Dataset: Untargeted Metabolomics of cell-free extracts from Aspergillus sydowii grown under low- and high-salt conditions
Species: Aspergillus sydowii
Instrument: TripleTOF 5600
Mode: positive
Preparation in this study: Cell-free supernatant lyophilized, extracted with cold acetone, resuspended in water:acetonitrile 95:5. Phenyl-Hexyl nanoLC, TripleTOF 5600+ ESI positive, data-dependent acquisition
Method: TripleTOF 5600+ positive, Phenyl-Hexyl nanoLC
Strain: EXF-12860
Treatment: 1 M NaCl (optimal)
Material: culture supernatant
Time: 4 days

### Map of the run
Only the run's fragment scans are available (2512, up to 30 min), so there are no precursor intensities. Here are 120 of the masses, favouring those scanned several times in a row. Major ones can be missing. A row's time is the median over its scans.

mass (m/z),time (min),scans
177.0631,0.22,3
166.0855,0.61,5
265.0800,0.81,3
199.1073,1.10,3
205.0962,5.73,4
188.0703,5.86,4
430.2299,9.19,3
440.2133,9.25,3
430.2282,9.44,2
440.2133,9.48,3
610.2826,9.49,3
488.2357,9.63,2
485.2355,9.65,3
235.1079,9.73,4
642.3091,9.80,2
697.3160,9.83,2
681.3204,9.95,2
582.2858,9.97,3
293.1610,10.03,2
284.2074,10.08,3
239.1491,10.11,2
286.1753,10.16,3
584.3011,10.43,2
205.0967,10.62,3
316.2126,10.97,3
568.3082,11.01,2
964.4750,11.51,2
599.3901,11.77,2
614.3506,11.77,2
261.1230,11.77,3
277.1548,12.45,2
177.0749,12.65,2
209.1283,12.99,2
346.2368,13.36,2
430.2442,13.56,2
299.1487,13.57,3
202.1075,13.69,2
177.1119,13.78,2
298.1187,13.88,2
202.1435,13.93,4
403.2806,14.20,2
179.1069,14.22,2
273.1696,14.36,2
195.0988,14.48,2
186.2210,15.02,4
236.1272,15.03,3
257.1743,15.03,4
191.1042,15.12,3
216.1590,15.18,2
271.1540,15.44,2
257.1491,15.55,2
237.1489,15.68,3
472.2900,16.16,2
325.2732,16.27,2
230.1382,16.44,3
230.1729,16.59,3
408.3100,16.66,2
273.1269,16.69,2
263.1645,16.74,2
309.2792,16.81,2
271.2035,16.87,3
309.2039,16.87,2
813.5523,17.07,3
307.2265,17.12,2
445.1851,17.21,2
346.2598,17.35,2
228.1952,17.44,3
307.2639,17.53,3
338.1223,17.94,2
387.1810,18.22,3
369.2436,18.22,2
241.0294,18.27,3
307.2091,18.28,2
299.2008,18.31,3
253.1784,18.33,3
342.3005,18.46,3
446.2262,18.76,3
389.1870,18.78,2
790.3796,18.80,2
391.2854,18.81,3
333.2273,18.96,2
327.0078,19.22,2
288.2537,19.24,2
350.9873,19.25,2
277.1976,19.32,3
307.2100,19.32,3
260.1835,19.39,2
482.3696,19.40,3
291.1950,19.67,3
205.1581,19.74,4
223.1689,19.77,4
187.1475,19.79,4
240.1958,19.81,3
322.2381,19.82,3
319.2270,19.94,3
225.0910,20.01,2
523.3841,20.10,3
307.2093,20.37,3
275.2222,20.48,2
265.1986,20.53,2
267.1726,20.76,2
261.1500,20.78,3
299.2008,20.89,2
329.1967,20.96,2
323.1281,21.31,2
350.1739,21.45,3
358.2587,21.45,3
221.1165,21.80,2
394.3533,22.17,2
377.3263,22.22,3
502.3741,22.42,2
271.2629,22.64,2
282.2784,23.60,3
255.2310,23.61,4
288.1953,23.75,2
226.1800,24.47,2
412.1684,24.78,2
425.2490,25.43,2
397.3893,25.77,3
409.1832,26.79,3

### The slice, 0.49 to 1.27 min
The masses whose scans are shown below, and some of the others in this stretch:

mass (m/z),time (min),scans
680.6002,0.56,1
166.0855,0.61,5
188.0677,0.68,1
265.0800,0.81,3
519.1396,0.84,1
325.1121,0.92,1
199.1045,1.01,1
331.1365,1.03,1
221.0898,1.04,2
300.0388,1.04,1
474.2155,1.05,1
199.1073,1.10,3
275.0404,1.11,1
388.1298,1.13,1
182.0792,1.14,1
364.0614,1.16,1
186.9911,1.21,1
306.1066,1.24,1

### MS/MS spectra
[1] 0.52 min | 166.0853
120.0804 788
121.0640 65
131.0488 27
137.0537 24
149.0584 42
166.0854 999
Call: Phenylalanine, NC(Cc1ccccc1)C(=O)O; C9H11NO2, [M+H]+. No standard was run. (p = 0.93). Likely class: Carboxylic acids and derivatives.
Peak formulas, by exact mass:
- 120.0804: C8H10N+ phenylalanine immonium
- 121.0640: C8H9O+ (loss of CH3NO)
- 149.0584: C9H9O2+ (loss of NH3)
- 166.0854: C9H12NO2+ (precursor)
Chance of each structure for C9H11NO2 [M+H]+:
- Phenylalanine, NC(Cc1ccccc1)C(=O)O, p=93%
- something else, p=7%

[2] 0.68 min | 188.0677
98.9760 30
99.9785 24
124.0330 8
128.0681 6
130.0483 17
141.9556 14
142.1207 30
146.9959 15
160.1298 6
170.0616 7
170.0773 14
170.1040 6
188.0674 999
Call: Appears at about the same time as scan 1, and together they fit one molecule, C9H11NO2, as [M+H]+ there and [M+Na]+ here. The ion is then C9H11NNaO2+.

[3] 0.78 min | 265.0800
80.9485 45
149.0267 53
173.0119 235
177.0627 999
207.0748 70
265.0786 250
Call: Candidate ion formulas, none certain: C12H13N2O5+ 0.17. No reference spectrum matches.

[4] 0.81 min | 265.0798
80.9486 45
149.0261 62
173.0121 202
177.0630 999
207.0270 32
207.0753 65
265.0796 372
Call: Candidate ion formulas, none certain: C12H13N2O5+ 0.22. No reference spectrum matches.

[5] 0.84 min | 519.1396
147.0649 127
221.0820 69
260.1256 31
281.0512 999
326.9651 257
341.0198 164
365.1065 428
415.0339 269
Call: Reads as siloxane background ion. (p = 0.95)

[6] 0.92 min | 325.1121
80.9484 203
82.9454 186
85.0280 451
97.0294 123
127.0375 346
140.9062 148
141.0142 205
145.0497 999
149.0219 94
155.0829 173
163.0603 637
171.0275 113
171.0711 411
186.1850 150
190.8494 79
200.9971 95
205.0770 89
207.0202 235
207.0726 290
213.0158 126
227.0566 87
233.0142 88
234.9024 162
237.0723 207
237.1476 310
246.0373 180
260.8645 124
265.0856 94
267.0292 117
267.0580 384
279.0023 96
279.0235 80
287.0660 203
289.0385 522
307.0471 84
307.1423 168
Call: Composition C12H21O10+; not identified further.

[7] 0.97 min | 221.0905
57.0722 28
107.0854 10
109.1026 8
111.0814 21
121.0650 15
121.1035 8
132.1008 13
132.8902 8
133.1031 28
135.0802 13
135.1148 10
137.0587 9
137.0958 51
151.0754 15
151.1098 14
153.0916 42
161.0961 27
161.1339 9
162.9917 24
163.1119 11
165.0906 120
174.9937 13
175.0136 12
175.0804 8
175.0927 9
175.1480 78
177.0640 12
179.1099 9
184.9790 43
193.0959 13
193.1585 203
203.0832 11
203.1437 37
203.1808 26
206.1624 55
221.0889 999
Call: Best ion formula, uncertain: C9H14N2NaO3+. This ion alone may not settle the call.

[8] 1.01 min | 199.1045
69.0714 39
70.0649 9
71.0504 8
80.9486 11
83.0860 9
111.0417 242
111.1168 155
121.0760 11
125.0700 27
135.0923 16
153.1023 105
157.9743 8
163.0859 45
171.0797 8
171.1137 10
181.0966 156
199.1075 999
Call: No confident formula. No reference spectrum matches.

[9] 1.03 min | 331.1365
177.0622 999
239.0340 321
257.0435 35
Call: Best ion formula, uncertain: C14H20N4NaO4+. This ion alone may not settle the call. (p = 0.75)

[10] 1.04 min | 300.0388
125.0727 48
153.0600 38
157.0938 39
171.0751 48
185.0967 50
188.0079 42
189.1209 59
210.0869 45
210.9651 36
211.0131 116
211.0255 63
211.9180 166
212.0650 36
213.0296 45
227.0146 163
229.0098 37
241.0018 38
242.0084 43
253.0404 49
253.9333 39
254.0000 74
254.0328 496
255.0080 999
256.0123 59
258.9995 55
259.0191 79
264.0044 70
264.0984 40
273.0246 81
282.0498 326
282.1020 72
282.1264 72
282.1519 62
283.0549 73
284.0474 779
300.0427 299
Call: Candidate ion formulas, none certain: C14H10ClF3NO+ 0.51. Top candidate: [M+H]+ of C14H9ClF3NO. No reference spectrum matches.

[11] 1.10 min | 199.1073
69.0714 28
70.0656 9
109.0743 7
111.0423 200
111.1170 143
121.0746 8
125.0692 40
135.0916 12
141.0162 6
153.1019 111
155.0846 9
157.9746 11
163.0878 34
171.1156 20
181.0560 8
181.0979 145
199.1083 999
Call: C9H15N2O3+; most likely C9H14N2O3 as [M+H]+. No structure assigned. (p = 0.81).
Peak formulas, by exact mass:
- 69.0714: C5H9+
- 70.0656: C4H8N+
- 111.1170: C8H15+ (loss of CN2O3)
- 121.0746: C7H9N2+ (loss of C2H6O3)
- 135.0916: C8H11N2+ (loss of CH2O2 + H2O)
- 153.1019: C8H13N2O+ (loss of CH2O2)
- 163.0878: C9H11N2O+ (loss of 2 H2O)
- 181.0979: C9H13N2O2+ (loss of H2O)
- 199.1083: C9H15N2O3+ (precursor)

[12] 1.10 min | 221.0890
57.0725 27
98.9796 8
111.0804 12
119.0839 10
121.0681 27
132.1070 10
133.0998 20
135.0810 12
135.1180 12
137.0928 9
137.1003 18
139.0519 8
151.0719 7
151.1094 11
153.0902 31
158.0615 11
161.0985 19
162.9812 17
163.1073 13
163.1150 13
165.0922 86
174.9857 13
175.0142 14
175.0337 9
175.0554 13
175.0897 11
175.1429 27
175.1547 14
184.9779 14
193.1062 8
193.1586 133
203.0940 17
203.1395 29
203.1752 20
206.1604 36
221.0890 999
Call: Comes out with scan 11, and the two masses fit one molecule, C9H14N2O3, as [M+H]+ there and [M+Na]+ here. So this ion is probably C9H14N2NaO3+.

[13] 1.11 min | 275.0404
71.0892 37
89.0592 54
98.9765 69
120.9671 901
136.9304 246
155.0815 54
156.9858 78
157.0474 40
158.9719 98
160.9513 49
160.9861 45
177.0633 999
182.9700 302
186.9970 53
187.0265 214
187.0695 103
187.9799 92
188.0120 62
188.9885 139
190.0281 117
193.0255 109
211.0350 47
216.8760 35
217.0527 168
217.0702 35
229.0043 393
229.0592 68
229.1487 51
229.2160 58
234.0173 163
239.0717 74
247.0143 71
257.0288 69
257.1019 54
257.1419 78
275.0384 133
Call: Neutral losses: H3PO4 to 177.0633. By mass alone: 89.0592 C4H9O2+. No confident formula. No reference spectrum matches.

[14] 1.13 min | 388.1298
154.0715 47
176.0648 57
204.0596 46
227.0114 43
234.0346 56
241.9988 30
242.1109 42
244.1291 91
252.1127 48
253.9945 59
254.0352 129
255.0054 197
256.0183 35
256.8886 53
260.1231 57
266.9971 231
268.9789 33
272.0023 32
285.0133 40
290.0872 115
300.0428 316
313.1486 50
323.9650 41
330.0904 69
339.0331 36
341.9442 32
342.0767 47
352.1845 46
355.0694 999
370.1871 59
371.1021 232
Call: Reads as siloxane background ion. (p = 0.95)

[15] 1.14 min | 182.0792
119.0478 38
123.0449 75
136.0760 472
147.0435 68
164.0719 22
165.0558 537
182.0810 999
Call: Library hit: Tyrosine; C9H11NO3; [M+H]+; NC(Cc1ccc(O)cc1)C(=O)O. No standard was run, so an isomer is possible.
Peak formulas, by exact mass:
- 119.0478: C8H7O+ (loss of CH5NO2)
- 123.0449: C7H7O2+ (loss of C2H5NO)
- 136.0760: C8H10NO+ (loss of CH2O2)
- 147.0435: C9H7O2+ (loss of H2O + NH3)
- 165.0558: C9H9O3+ (loss of NH3)
- 182.0810: C9H12NO3+ (precursor)

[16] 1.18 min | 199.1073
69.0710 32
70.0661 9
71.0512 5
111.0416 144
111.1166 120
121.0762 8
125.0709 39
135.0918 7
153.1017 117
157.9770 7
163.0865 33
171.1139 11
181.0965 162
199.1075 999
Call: C9H15N2O3+; most likely C9H14N2O3 as [M+H]+. No structure assigned. (p = 0.81).
Peak formulas, by exact mass:
- 69.0710: C5H9+
- 70.0661: C4H8N+
- 111.1166: C8H15+ (loss of CN2O3)
- 121.0762: C7H9N2+ (loss of C2H6O3)
- 125.0709: C6H9N2O+ (loss of C3H6O2)
- 135.0918: C8H11N2+ (loss of CH2O2 + H2O)
- 153.1017: C8H13N2O+ (loss of CH2O2)
- 163.0865: C9H11N2O+ (loss of 2 H2O)
- 171.1139: C8H15N2O2+ (loss of CO)
- 181.0965: C9H13N2O2+ (loss of H2O)
- 199.1075: C9H15N2O3+ (precursor)

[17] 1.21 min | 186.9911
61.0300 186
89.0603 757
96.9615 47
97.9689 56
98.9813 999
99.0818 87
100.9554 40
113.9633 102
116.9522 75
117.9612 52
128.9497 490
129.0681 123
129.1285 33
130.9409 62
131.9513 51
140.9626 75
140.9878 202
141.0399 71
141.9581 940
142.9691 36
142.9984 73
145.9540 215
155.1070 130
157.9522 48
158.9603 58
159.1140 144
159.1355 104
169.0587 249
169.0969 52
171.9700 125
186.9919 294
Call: Reads as inorganic or metal-containing ion. (p = 0.80)

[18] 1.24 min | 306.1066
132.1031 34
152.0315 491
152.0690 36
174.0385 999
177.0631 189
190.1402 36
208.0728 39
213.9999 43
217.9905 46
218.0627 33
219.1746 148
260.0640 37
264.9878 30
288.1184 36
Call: Neutral losses: C5H7NO3 to 177.0631. Candidate ion formulas, none certain: C12H15F3N3O3+ 0.12. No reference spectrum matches.

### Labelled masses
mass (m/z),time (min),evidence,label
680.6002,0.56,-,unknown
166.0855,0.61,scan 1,"Phenylalanine, C9H11NO2 [M+H]+"
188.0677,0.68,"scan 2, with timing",probably [M+Na]+ of the molecule that gives 166.0855 (Phenylalanine)
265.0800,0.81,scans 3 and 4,unknown
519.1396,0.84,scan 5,probably a siloxane background ion
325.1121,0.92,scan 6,probably C12H21O10+
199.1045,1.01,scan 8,unknown
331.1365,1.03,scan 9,tentatively C14H20N4NaO4+
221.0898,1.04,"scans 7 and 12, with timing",probably [M+Na]+ of the molecule that gives 199.1073 (C9H14N2O3)
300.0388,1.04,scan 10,unknown
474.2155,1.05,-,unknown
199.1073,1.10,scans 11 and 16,probably C9H14N2O3 [M+H]+
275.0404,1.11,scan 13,unknown
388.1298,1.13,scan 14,probably a siloxane background ion
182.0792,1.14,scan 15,"putatively Tyrosine, C9H11NO3 [M+H]+"
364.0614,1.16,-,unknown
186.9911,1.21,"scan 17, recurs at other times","probably an inorganic or metal-containing ion (perhaps background, or a peak's tail)"
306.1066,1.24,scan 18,unknown

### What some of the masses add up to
- At 0.61 min, 2 masses probably come from one molecule, Phenylalanine (C9H11NO2): 166.0855 [M+H]+ and 188.0677 [M+Na]+.
- At 1.10 min, 2 masses probably come from one molecule, C9H14N2O3: 199.1073 [M+H]+ and 221.0898 [M+Na]+.